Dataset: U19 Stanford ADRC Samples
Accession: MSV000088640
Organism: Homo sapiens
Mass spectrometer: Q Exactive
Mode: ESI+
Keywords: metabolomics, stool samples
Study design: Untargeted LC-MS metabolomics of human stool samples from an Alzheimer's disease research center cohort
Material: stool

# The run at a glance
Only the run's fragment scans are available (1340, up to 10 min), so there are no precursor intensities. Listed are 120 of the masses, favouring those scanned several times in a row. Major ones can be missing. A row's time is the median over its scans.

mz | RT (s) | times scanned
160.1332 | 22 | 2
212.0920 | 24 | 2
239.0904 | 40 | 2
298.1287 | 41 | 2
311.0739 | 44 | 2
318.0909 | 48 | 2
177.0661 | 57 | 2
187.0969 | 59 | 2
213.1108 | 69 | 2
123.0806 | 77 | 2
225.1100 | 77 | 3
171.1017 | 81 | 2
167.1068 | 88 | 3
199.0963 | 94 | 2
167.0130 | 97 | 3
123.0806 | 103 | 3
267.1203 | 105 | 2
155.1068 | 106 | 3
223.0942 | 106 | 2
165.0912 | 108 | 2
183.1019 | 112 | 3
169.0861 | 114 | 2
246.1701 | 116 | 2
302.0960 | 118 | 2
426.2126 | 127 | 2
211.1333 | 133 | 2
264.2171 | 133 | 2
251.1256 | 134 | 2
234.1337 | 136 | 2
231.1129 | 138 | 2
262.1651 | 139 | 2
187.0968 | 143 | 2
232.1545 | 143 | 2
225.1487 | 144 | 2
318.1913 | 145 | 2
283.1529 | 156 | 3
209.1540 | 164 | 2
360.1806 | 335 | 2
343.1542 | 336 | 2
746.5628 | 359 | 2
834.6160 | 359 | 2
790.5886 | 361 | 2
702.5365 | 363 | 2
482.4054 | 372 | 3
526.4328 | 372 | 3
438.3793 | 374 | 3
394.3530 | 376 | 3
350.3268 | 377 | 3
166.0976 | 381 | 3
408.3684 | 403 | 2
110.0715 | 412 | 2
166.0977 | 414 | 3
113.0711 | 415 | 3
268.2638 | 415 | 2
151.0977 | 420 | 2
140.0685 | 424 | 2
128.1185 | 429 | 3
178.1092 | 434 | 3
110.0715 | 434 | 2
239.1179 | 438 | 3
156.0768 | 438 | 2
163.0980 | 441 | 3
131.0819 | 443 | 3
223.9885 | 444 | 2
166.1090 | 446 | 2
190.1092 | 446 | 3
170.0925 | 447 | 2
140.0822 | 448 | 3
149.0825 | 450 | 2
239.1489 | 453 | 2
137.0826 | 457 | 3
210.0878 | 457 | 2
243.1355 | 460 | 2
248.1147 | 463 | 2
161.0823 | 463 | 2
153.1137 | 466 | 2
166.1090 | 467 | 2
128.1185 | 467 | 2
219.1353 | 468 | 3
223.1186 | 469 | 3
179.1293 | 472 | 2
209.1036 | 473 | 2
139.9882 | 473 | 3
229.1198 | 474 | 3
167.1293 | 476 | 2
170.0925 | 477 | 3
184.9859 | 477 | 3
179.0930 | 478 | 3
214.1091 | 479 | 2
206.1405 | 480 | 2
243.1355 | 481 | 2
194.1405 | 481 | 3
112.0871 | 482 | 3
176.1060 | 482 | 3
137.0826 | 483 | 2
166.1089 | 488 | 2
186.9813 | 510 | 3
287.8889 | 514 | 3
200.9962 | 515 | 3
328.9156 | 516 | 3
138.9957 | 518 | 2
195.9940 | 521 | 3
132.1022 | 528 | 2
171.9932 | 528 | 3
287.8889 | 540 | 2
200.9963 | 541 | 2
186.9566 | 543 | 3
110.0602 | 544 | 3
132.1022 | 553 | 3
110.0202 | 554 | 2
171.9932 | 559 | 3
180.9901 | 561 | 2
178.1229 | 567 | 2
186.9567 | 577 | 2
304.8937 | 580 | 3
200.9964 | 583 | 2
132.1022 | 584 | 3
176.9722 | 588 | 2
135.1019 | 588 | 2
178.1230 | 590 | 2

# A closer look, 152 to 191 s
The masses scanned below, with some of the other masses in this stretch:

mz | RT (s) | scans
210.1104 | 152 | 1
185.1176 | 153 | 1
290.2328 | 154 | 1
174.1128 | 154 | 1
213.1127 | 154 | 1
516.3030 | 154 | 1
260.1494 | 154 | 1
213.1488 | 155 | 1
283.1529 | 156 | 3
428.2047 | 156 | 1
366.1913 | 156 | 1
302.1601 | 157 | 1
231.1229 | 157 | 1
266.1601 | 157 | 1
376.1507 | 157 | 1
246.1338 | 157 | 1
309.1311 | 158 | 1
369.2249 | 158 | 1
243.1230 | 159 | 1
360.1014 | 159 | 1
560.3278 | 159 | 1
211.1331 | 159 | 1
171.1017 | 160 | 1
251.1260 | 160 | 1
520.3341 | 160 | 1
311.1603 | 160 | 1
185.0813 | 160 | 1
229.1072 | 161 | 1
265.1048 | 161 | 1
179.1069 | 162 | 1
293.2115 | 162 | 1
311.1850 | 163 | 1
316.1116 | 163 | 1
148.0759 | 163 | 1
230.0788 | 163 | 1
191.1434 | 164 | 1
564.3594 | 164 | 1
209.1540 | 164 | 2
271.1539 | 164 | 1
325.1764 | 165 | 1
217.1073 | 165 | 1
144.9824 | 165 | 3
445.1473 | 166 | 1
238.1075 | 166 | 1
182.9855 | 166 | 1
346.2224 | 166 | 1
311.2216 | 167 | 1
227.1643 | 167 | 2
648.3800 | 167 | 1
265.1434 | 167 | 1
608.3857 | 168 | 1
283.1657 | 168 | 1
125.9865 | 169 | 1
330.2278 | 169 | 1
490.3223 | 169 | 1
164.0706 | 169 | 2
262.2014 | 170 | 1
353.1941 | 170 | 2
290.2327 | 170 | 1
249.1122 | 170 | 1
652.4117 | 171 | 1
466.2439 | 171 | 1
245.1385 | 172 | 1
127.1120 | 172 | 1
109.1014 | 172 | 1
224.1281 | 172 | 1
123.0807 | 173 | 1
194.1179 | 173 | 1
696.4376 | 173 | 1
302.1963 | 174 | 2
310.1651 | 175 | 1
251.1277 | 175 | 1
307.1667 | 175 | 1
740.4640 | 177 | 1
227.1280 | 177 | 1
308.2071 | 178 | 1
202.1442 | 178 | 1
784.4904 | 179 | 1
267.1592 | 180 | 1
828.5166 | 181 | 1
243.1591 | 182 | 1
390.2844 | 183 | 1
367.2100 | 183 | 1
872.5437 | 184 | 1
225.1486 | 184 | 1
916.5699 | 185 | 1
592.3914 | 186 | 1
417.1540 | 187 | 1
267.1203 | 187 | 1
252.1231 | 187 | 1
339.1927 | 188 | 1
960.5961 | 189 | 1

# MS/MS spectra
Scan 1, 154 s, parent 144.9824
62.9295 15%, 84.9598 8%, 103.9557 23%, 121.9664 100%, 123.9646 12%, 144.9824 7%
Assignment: Likely inorganic or metal-containing ion.

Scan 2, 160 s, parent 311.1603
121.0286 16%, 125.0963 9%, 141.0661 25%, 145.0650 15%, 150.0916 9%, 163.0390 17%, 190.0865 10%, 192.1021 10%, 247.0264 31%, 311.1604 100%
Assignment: Tentative composition C15H23N2O5+. The call may need more than this one scan.
Peak assignments:
- 121.0286: C7H5O2+
- 125.0963: C8H13O+
- 141.0661: C6H9N2O2+
- 145.0650: C10H9O+
- 150.0916: C9H12NO+
- 163.0390: C9H7O3+
- 190.0865: C11H12NO2+
- 192.1021: C11H14NO2+
- 311.1604: C15H23N2O5+ (precursor)

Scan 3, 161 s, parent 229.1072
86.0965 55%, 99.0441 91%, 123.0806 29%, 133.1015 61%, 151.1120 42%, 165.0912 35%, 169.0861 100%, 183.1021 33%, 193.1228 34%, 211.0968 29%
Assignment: Neutral losses: H2O to 211.0968, CH2O2 to 183.1021, C2H4O2 to 169.0861, CH2O2 + H2O to 165.0912. Fragments with one fitting formula: 169.0861 C9H13O3+, 165.0912 C10H13O2+, 151.1120 C10H15O+, 123.0806 C8H11O+, 99.0441 C5H7O2+, 86.0965 C5H12N+. No formula scored well. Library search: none.

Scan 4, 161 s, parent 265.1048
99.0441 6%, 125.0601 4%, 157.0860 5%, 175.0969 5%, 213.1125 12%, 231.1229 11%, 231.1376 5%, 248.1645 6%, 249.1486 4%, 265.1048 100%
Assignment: Likely formula C12H18O5 ([M+Na]+, ion C12H18NaO5+).
Peak assignments:
- 99.0441: C5H7O2+
- 125.0601: C7H9O2+
- 157.0860: C8H13O3+
- 175.0969: C8H15O4+ (C4H3NaO lost)
- 213.1125: C11H17O4+ (CHNaO lost)
- 265.1048: C12H18NaO5+ (precursor)

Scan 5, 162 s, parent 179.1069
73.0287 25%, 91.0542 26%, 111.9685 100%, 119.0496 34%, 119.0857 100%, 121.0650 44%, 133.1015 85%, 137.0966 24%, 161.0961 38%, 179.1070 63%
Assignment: Neutral losses: H2O to 161.0961, C2H2O to 137.0966, CH2O2 to 133.1015, C2H4O2 to 119.0857. Fragments with one fitting formula: 137.0966 C9H13O+, 133.1015 C10H13+, 121.0650 C8H9O+, 119.0857 C9H11+, 91.0542 C7H7+, 73.0287 C3H5O2+. No formula scored well. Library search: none.

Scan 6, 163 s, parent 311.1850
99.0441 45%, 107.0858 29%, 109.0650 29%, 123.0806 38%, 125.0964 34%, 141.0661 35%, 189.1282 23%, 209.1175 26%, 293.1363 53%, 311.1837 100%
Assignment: Tentative composition C17H27O5+. This scan alone may not settle the call.
Candidates for C17H26O5 [M+H]+, with the chance of each:
- Botrydial, CC(=O)OC1CC(C)C(C=O)C2(O)C1C(C)(C)CC2(C)C=O: 0.17
- not listed: 0.83
Peak assignments:
- 99.0441: C5H7O2+
- 107.0858: C8H11+
- 109.0650: C7H9O+
- 123.0806: C8H11O+
- 125.0964: C8H13O+
- 189.1282: C13H17O+
- 209.1175: C12H17O3+
- 311.1837: C17H27O5+ (precursor)

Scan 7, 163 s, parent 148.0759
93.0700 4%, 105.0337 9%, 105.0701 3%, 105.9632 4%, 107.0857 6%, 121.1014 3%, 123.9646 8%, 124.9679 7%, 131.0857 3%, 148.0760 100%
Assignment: Tentative composition C9H10NO+.

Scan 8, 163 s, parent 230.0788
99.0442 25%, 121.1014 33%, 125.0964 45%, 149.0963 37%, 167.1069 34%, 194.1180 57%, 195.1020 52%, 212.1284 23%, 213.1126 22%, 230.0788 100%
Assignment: Likely formula C11H13NO3 ([M+Na]+, ion C11H13NNaO3+). Another ion of the same compound would help confirm this.
Peak assignments:
- 99.0442: C5H7O2+
- 121.1014: C9H13+
- 125.0964: C8H13O+
- 149.0963: C10H13O+ (CNNaO2 lost)
- 230.0788: C11H13NNaO3+ (precursor)

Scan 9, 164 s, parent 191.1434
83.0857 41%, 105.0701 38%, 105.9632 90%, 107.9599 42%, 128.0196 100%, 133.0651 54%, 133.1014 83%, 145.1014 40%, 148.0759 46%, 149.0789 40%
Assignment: The ion is C13H19O+.

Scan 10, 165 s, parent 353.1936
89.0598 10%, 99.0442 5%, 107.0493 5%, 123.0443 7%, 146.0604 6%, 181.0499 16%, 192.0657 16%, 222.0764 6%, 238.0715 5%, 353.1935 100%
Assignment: Fragments with one fitting formula: 123.0443 C7H7O2+, 107.0493 C7H7O+, 99.0442 C5H7O2+, 89.0598 C4H9O2+. No formula scored well. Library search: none.

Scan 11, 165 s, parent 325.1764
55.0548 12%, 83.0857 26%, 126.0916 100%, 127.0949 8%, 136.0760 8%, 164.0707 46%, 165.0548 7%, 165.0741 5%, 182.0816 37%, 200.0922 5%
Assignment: Tentative composition C16H25N2O5+.
Peak assignments:
- 55.0548: C4H7+
- 83.0857: C6H11+
- 126.0916: C7H12NO+
- 136.0760: C8H10NO+
- 164.0707: C9H10NO2+
- 165.0548: C9H9O3+
- 182.0816: C9H12NO3+
- 200.0922: C9H14NO4+

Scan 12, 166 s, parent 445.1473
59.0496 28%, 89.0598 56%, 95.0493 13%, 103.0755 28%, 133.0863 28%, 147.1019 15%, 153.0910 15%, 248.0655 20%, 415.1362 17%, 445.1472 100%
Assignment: Tentative composition C21H26NaO9+.
Peak assignments:
- 59.0496: C3H7O+
- 89.0598: C4H9O2+
- 95.0493: C6H7O+
- 103.0755: C5H11O2+
- 133.0863: C6H13O3+
- 147.1019: C7H15O3+
- 153.0910: C9H13O2+
- 248.0655: C11H13NaO5+•
- 415.1362: C20H24NaO8+ (CH2O lost)
- 445.1472: C21H26NaO9+ (precursor)

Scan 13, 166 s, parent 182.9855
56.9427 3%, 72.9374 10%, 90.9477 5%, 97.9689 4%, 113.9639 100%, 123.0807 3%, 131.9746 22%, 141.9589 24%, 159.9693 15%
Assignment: Likely inorganic or metal-containing ion.

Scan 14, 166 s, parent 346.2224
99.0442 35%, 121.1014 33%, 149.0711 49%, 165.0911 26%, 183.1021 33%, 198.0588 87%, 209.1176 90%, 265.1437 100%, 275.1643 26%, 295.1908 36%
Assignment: Tentative composition C17H32NO6+.
Peak assignments:
- 99.0442: C5H7O2+
- 121.1014: C9H13+
- 165.0911: C10H13O2+
- 183.1021: C10H15O3+
- 265.1437: C15H21O4+
- 275.1643: C17H23O3+

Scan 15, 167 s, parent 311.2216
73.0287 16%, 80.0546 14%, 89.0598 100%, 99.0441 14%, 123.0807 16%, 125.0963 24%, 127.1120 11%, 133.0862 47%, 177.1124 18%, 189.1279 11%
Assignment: Likely formula C18H30O4 ([M+H]+, ion C18H31O4+).
Peak assignments:
- 73.0287: C3H5O2+
- 99.0441: C5H7O2+
- 123.0807: C8H11O+
- 125.0963: C8H13O+
- 127.1120: C8H15O+

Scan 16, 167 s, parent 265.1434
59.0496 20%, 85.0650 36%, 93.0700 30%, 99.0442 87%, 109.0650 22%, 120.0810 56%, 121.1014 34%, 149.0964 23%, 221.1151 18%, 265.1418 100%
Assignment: Fragments with one fitting formula: 149.0964 C10H13O+, 121.1014 C9H13+, 120.0810 C8H10N+, 109.0650 C7H9O+, 99.0442 C5H7O2+, 93.0700 C7H9+, 85.0650 C5H9O+, 59.0496 C3H7O+. No formula scored well. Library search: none.

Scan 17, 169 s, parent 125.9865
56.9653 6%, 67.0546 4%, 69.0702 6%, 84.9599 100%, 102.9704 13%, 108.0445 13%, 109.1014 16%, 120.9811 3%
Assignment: Probably not a sample metabolite as such: calcium adduct ion, CaC3H4NO2+.

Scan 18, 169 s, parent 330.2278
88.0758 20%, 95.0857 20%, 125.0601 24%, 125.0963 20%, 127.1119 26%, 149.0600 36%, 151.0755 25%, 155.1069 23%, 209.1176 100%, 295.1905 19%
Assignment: Tentative composition C17H32NO5+.
Candidates for C17H28O5 [M+NH4]+, with the chance of each:
- Arteether, CCOC1OC2OC3(C)CCC4C(C)CCC(C1C)C24OO3: 0.10
- 4beta-acetoxy-9beta-10beta-15alpha-trihydroxyprobotrydial, CC(=O)OC1CC(C)C2C(O)C(O)C3(C)CC(C)(C)C1C23O: 0.04
- not listed: 0.86
Peak assignments:
- 88.0758: C4H10NO+
- 95.0857: C7H11+
- 125.0601: C7H9O2+
- 125.0963: C8H13O+
- 127.1119: C8H15O+
- 149.0600: C9H9O2+
- 151.0755: C9H11O2+
- 155.1069: C9H15O2+
- 295.1905: C17H27O4+ (H2O + NH3 lost)

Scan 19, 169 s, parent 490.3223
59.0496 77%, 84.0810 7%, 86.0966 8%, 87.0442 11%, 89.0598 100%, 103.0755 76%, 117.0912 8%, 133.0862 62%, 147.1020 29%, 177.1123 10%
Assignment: [M+NH4]+ of C21H44O11, probably COCCOCCOCCOCCOCCOCCOCCOCCOCCOCCO. Likely class: Organooxygen compounds.
Candidates for C21H44O11 [M+NH4]+, with the chance of each:
- COCCOCCOCCOCCOCCOCCOCCOCCOCCOCCO: 0.72
- not listed: 0.28
Peak assignments:
- 59.0496: C3H7O+
- 87.0442: C4H7O2+
- 89.0598: C4H9O2+
- 103.0755: C5H11O2+ (*CCOCCOC)
- 117.0912: C6H13O2+
- 133.0862: C6H13O3+
- 147.1020: C7H15O3+ (*CCOCCOCCOC)
- 177.1123: C8H17O4+

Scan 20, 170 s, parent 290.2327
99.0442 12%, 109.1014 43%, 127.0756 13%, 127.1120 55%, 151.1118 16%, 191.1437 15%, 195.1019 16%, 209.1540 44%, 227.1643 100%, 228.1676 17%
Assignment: Likely formula C15H28O4 ([M+NH4]+, ion C15H32NO4+).
Peak assignments:
- 99.0442: C5H7O2+
- 109.1014: C8H13+
- 127.0756: C7H11O2+
- 127.1120: C8H15O+
- 151.1118: C10H15O+
- 191.1437: C13H19O+
- 209.1540: C13H21O2+
- 227.1643: C13H23O3+

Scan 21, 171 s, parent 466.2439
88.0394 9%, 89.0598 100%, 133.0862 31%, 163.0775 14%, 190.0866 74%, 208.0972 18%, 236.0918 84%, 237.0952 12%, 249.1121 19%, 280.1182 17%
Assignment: Tentative composition C24H36NO8+.
Peak assignments:
- 88.0394: C3H6NO2+
- 89.0598: C4H9O2+
- 133.0862: C6H13O3+
- 190.0866: C11H12NO2+
- 208.0972: C11H14NO3+
- 236.0918: C12H14NO4+
- 249.1121: C14H17O4+
- 280.1182: C14H18NO5+

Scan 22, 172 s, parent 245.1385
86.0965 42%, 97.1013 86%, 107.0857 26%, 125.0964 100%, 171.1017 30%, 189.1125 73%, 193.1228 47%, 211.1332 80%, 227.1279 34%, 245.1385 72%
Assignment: Neutral losses: H2O to 227.1279. Fragments with one fitting formula: 171.1017 C9H15O3+, 125.0964 C8H13O+, 107.0857 C8H11+, 97.1013 C7H13+, 86.0965 C5H12N+. No formula scored well. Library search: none.

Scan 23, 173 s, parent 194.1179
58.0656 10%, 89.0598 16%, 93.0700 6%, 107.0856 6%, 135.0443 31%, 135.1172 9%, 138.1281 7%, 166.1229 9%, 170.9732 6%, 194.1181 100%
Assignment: Likely formula C11H15NO2 ([M+H]+, ion C11H16NO2+).
Peak assignments:
- 58.0656: C3H8N+
- 93.0700: C7H9+
- 107.0856: C8H11+ (C3H5NO2 lost)
- 135.0443: C8H7O2+ (C3H9N lost)
- 135.1172: C10H15+ (CHNO2 lost)
- 138.1281: C9H16N+ (C2O2 lost)
- 166.1229: C10H16NO+ (CO lost)
- 194.1181: C11H16NO2+ (precursor)

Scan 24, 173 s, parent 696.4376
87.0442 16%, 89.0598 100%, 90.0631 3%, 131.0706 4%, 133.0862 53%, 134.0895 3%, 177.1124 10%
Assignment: [M+NH4]+ of C30H62O16, probably HO-PEG15-OH, OCCOCCOCCOCCOCCOCCOCCOCCOCCOCCOCCOCCOCCOCCOCCO.
Candidates for C30H62O16 [M+NH4]+, with the chance of each:
- HO-PEG15-OH, OCCOCCOCCOCCOCCOCCOCCOCCOCCOCCOCCOCCOCCOCCOCCO: 0.89
- not listed: 0.11
Peak assignments:
- 87.0442: C4H7O2+
- 89.0598: C4H9O2+ (*CCOCCO)
- 131.0706: C6H11O3+
- 133.0862: C6H13O3+ (*CCOCCOCCO)
- 177.1124: C8H17O4+ (*CCOCCOCCOCCO)

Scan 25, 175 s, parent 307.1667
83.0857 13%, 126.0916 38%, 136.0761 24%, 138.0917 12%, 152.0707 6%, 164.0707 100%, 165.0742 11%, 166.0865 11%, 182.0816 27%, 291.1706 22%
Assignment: Tentative composition C16H23N2O4+.
Peak assignments:
- 83.0857: C6H11+
- 126.0916: C7H12NO+
- 136.0761: C8H10NO+
- 138.0917: C8H12NO+
- 152.0707: C8H10NO2+
- 164.0707: C9H10NO2+
- 166.0865: C9H12NO2+
- 182.0816: C9H12NO3+

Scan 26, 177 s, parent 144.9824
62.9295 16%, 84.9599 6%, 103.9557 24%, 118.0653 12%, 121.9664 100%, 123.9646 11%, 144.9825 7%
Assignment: Likely inorganic or metal-containing ion.

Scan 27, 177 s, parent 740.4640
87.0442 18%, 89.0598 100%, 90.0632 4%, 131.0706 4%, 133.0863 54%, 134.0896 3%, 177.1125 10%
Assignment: [M+NH4]+ of C32H66O17, probably HO-PEG16-OH, OCCOCCOCCOCCOCCOCCOCCOCCOCCOCCOCCOCCOCCOCCOCCOCCO. Likely class: Organooxygen compounds.
Candidates for C32H66O17 [M+NH4]+, with the chance of each:
- HO-PEG16-OH, OCCOCCOCCOCCOCCOCCOCCOCCOCCOCCOCCOCCOCCOCCOCCOCCO: 0.84
- not listed: 0.16
Peak assignments:
- 87.0442: C4H7O2+
- 89.0598: C4H9O2+ (*CCOCCO)
- 133.0863: C6H13O3+ (*CCOCCOCCO)
- 177.1125: C8H17O4+ (*CCOCCOCCOCCO)

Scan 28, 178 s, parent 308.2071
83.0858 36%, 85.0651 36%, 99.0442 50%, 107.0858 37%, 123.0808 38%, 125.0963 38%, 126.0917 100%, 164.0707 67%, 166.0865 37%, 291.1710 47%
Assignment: Tentative composition C14H30NO6+.
Peak assignments:
- 83.0858: C6H11+
- 85.0651: C5H9O+
- 99.0442: C5H7O2+
- 107.0858: C8H11+
- 123.0808: C8H11O+
- 125.0963: C8H13O+
- 164.0707: C9H10NO2+
- 166.0865: C9H12NO2+

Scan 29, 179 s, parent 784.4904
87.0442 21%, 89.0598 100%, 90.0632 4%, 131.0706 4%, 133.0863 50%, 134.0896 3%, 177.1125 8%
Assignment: [M+NH4]+ of C34H70O18, probably HO-PEG17-OH, OCCOCCOCCOCCOCCOCCOCCOCCOCCOCCOCCOCCOCCOCCOCCOCCOCCO.
Candidates for C34H70O18 [M+NH4]+, with the chance of each:
- HO-PEG17-OH, OCCOCCOCCOCCOCCOCCOCCOCCOCCOCCOCCOCCOCCOCCOCCOCCOCCO: 0.87
- not listed: 0.13
Peak assignments:
- 87.0442: C4H7O2+
- 89.0598: C4H9O2+ (*CCOCCO)
- 133.0863: C6H13O3+ (*CCOCCOCCO)
- 177.1125: C8H17O4+ (*CCOCCOCCOCCO)

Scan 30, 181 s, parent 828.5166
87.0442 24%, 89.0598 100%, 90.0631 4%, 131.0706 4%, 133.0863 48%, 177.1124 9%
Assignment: [M+NH4]+ of C36H74O19, probably OCCOCCOCCOCCOCCOCCOCCOCCOCCOCCOCCOCCOCCOCCOCCOCCOCCOCCO. Likely class: Organooxygen compounds.
Candidates for C36H74O19 [M+NH4]+, with the chance of each:
- OCCOCCOCCOCCOCCOCCOCCOCCOCCOCCOCCOCCOCCOCCOCCOCCOCCOCCO: 0.70
- not listed: 0.30
Peak assignments:
- 87.0442: C4H7O2+
- 89.0598: C4H9O2+ (*CCOCCO)
- 131.0706: C6H11O3+
- 133.0863: C6H13O3+ (*CCOCCOCCO)
- 177.1124: C8H17O4+ (*CCOCCOCCOCCO)

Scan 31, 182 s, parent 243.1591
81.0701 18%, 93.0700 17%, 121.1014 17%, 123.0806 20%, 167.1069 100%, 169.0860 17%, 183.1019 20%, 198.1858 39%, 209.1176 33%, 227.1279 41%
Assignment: Likely formula C13H22O4 ([M+H]+, ion C13H23O4+).
Peak assignments:
- 81.0701: C6H9+
- 93.0700: C7H9+
- 121.1014: C9H13+
- 123.0806: C8H11O+
- 167.1069: C10H15O2+ (C3H8O2 lost)
- 169.0860: C9H13O3+ (C4H10O lost)
- 183.1019: C10H15O3+ (C3H8O lost)
- 209.1176: C12H17O3+
- 227.1279: C12H19O4+ (CH4 lost)

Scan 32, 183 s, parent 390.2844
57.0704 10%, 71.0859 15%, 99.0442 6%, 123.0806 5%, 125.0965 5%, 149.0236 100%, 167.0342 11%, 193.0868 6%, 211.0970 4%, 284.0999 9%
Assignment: Tentative composition C20H40NO6+. This scan alone may not settle the call.
Peak assignments:
- 57.0704: C4H9+
- 71.0859: C5H11+
- 99.0442: C5H7O2+
- 123.0806: C8H11O+
- 125.0965: C8H13O+
- 149.0236: C8H5O3+
- 167.0342: C8H7O4+
- 193.0868: C11H13O3+
- 211.0970: C11H15O4+

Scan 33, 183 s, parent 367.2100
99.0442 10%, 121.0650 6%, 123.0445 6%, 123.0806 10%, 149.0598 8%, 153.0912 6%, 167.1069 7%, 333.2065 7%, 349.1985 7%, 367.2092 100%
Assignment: Tentative composition C18H32NaO6+. This scan alone may not settle the call.
Peak assignments:
- 99.0442: C5H7O2+
- 121.0650: C8H9O+
- 123.0445: C7H7O2+
- 123.0806: C8H11O+
- 149.0598: C9H9O2+
- 153.0912: C9H13O2+
- 167.1069: C10H15O2+
- 349.1985: C18H30NaO5+ (H2O lost)
- 367.2092: C18H32NaO6+ (precursor)

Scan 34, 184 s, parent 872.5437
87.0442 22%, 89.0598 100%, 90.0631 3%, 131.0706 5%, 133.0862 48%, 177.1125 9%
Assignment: [M+NH4]+ of C38H78O20, probably OCCOCCOCCOCCOCCOCCOCCOCCOCCOCCOCCOCCOCCOCCOCCOCCOCCOCCOCCO.
Candidates for C38H78O20 [M+NH4]+, with the chance of each:
- OCCOCCOCCOCCOCCOCCOCCOCCOCCOCCOCCOCCOCCOCCOCCOCCOCCOCCOCCO: 0.73
- not listed: 0.27
Peak assignments:
- 87.0442: C4H7O2+
- 89.0598: C4H9O2+ (*CCOCCO)
- 131.0706: C6H11O3+
- 133.0862: C6H13O3+ (*CCOCCOCCO)
- 177.1125: C8H17O4+ (*CCOCCOCCOCCO)

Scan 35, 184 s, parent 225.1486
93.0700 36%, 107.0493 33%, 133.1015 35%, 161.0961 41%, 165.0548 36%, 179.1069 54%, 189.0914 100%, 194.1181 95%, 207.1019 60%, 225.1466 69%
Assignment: Neutral losses: C2H6O to 179.1069. Fragments with one fitting formula: 133.1015 C10H13+, 107.0493 C7H7O+, 93.0700 C7H9+. No formula scored well. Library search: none.

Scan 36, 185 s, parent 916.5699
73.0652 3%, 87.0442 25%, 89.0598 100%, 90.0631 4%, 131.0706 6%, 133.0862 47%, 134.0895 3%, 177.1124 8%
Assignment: [M+NH4]+ of C40H82O21, probably OCCOCCOCCOCCOCCOCCOCCOCCOCCOCCOCCOCCOCCOCCOCCOCCOCCOCCOCCOCCO. Likely class: Organooxygen compounds.
Candidates for C40H82O21 [M+NH4]+, with the chance of each:
- OCCOCCOCCOCCOCCOCCOCCOCCOCCOCCOCCOCCOCCOCCOCCOCCOCCOCCOCCOCCO: 0.77
- not listed: 0.23
Peak assignments:
- 87.0442: C4H7O2+
- 89.0598: C4H9O2+ (*CCOCCO)
- 131.0706: C6H11O3+
- 133.0862: C6H13O3+ (*CCOCCOCCO)
- 177.1124: C8H17O4+ (*CCOCCOCCOCCO)

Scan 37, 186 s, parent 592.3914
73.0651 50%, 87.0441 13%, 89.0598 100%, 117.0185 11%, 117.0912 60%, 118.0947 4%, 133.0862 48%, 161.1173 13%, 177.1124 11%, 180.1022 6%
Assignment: Tentatively CCOCCOCCOCCOCCOCCOCCOCCOCCOCCOCCOCCOCCO (C26H54O13, [M+NH4]+). Likely class: Organooxygen compounds.
Candidates for C26H54O13 [M+NH4]+, with the chance of each:
- CCOCCOCCOCCOCCOCCOCCOCCOCCOCCOCCOCCOCCO: 0.61
- not listed: 0.39
Peak assignments:
- 73.0651: C4H9O+
- 87.0441: C4H7O2+
- 89.0598: C4H9O2+
- 117.0185: C4H5O4+
- 117.0912: C6H13O2+
- 133.0862: C6H13O3+
- 161.1173: C8H17O3+
- 177.1124: C8H17O4+
- 180.1022: C10H14NO2+

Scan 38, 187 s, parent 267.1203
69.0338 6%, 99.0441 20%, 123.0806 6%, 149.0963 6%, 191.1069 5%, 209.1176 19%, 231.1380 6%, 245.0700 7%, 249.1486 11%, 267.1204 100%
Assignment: Likely formula C12H20O5 ([M+Na]+, ion C12H20NaO5+).
Peak assignments:
- 69.0338: C4H5O+
- 99.0441: C5H7O2+
- 123.0806: C8H11O+
- 149.0963: C10H13O+
- 191.1069: C12H15O2+
- 209.1176: C12H17O3+
- 267.1204: C12H20NaO5+ (precursor)

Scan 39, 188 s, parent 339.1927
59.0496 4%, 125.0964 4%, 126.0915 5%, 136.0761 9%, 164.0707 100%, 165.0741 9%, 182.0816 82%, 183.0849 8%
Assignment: Fragments with one fitting formula: 136.0761 C8H10NO+, 126.0915 C7H12NO+. No formula scored well. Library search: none.

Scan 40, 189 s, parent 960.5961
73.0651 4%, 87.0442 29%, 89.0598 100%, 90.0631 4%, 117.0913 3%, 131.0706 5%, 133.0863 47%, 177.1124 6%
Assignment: [M+NH4]+ of C42H86O22, probably OCCOCCOCCOCCOCCOCCOCCOCCOCCOCCOCCOCCOCCOCCOCCOCCOCCOCCOCCOCCOCCO. Likely class: Organooxygen compounds.
Candidates for C42H86O22 [M+NH4]+, with the chance of each:
- OCCOCCOCCOCCOCCOCCOCCOCCOCCOCCOCCOCCOCCOCCOCCOCCOCCOCCOCCOCCOCCO: 0.77
- not listed: 0.23
Peak assignments:
- 73.0651: C4H9O+
- 87.0442: C4H7O2+
- 89.0598: C4H9O2+ (*CCOCCO)
- 131.0706: C6H11O3+
- 133.0863: C6H13O3+ (*CCOCCOCCO)
- 177.1124: C8H17O4+ (*CCOCCOCCOCCO)

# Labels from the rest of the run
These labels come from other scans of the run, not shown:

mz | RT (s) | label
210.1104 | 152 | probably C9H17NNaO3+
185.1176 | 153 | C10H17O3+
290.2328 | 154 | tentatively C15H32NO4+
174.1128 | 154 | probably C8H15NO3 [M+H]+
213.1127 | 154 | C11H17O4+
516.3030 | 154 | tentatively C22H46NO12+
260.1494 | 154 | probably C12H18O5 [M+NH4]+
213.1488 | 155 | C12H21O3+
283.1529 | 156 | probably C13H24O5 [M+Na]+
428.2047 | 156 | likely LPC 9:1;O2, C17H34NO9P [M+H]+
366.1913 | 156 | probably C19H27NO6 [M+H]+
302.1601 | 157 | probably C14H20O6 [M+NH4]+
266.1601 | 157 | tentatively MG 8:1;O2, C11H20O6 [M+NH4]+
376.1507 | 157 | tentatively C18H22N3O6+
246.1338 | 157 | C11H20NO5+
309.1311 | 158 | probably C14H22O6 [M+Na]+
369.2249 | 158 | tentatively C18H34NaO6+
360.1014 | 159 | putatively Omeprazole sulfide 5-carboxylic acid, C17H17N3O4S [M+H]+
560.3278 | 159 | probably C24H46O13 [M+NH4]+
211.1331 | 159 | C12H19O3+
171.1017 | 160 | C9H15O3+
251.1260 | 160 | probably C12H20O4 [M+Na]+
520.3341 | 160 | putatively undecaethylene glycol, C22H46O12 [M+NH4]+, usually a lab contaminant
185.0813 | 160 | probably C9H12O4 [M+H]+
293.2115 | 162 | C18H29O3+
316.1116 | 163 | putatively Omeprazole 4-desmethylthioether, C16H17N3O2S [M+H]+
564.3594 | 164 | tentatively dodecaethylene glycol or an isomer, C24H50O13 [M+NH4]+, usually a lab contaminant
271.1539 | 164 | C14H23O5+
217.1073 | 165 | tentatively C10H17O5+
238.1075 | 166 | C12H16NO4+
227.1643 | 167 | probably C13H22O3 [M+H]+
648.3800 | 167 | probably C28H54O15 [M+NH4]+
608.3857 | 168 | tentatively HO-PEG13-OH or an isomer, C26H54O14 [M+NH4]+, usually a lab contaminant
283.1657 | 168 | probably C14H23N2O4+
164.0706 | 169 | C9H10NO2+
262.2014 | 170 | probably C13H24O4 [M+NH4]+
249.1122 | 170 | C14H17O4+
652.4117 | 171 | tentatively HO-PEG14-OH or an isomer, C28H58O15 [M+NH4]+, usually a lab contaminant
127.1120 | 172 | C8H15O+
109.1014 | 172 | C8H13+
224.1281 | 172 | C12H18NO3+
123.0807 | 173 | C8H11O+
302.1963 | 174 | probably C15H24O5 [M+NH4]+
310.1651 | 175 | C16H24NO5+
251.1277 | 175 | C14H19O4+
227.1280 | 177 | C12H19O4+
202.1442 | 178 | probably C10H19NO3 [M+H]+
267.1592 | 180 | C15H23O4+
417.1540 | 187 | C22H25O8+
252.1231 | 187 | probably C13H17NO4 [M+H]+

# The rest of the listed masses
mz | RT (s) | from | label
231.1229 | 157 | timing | probably [M+H-H2O]+ of the molecule that gives 266.1601 (tentatively MG 8:1;O2)
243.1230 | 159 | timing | probably [M+H]+ of the molecule that gives 265.1048 (C12H18O5)
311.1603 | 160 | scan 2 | tentatively C15H23N2O5+
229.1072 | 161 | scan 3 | not assigned
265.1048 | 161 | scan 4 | probably C12H18O5 [M+Na]+
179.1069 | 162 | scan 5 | not assigned
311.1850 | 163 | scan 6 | tentatively C17H27O5+
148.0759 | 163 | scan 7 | tentatively C9H10NO+
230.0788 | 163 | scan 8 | probably C11H13NO3 [M+Na]+
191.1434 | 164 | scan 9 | probably C13H19O+
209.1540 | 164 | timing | probably [M+H-H2O]+ of the molecule that gives 227.1643 (C13H22O3)
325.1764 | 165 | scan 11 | tentatively C16H25N2O5+
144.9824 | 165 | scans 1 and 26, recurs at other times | probably an inorganic or metal-containing ion (perhaps background, or a peak's tail)
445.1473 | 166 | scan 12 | tentatively C21H26NaO9+
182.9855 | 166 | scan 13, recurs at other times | probably an inorganic or metal-containing ion (perhaps background, or a peak's tail)
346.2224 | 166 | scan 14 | tentatively C17H32NO6+
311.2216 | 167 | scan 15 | probably C18H30O4 [M+H]+
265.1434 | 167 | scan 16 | not assigned
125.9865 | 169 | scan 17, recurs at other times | probably a calcium adduct ion (perhaps background, or a peak's tail)
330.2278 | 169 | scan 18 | tentatively C17H32NO5+
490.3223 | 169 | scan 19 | likely COCCOCCOCCOCCOCCOCCOCCOCCOCCOCCO, C21H44O11 [M+NH4]+, usually a lab contaminant
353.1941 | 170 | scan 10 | not assigned
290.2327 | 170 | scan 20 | probably C15H28O4 [M+NH4]+
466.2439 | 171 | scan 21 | tentatively C24H36NO8+
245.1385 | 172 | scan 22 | not assigned
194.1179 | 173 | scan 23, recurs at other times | probably C11H15NO2 [M+H]+ (perhaps background, or a peak's tail)
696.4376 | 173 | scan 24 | likely HO-PEG15-OH, C30H62O16 [M+NH4]+, usually a lab contaminant
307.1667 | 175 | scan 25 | tentatively C16H23N2O4+
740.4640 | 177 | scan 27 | likely HO-PEG16-OH, C32H66O17 [M+NH4]+, usually a lab contaminant
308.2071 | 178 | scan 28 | tentatively C14H30NO6+
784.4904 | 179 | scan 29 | likely HO-PEG17-OH, C34H70O18 [M+NH4]+, usually a lab contaminant
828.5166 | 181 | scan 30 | likely OCCOCCOCCOCCOCCOCCOCCOCCOCCOCCOCCOCCOCCOCCOCCOCCOCCOCCO, C36H74O19 [M+NH4]+, usually a lab contaminant
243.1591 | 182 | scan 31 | probably C13H22O4 [M+H]+
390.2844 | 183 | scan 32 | tentatively C20H40NO6+
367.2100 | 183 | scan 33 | tentatively C18H32NaO6+
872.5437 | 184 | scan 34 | likely OCCOCCOCCOCCOCCOCCOCCOCCOCCOCCOCCOCCOCCOCCOCCOCCOCCOCCOCCO, C38H78O20 [M+NH4]+, usually a lab contaminant
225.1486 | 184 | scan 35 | not assigned
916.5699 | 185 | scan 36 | likely OCCOCCOCCOCCOCCOCCOCCOCCOCCOCCOCCOCCOCCOCCOCCOCCOCCOCCOCCOCCO, C40H82O21 [M+NH4]+, usually a lab contaminant
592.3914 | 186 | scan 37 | tentatively CCOCCOCCOCCOCCOCCOCCOCCOCCOCCOCCOCCOCCO, C26H54O13 [M+NH4]+, usually a lab contaminant
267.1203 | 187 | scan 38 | probably C12H20O5 [M+Na]+
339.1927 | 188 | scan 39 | not assigned
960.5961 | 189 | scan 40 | likely OCCOCCOCCOCCOCCOCCOCCOCCOCCOCCOCCOCCOCCOCCOCCOCCOCCOCCOCCOCCOCCO, C42H86O22 [M+NH4]+, usually a lab contaminant

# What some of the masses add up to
- At 157 s, 2 masses probably come from one molecule, tentatively MG 8:1;O2 (C11H20O6): 266.1601 [M+NH4]+ and 231.1229 [M+H-H2O]+.
- At 161 s, 2 masses probably come from one molecule, C12H18O5: 265.1048 [M+Na]+ and 243.1230 [M+H]+.
- At 167 s, 2 masses probably come from one molecule, C13H22O3: 227.1643 [M+H]+ and 209.1540 [M+H-H2O]+.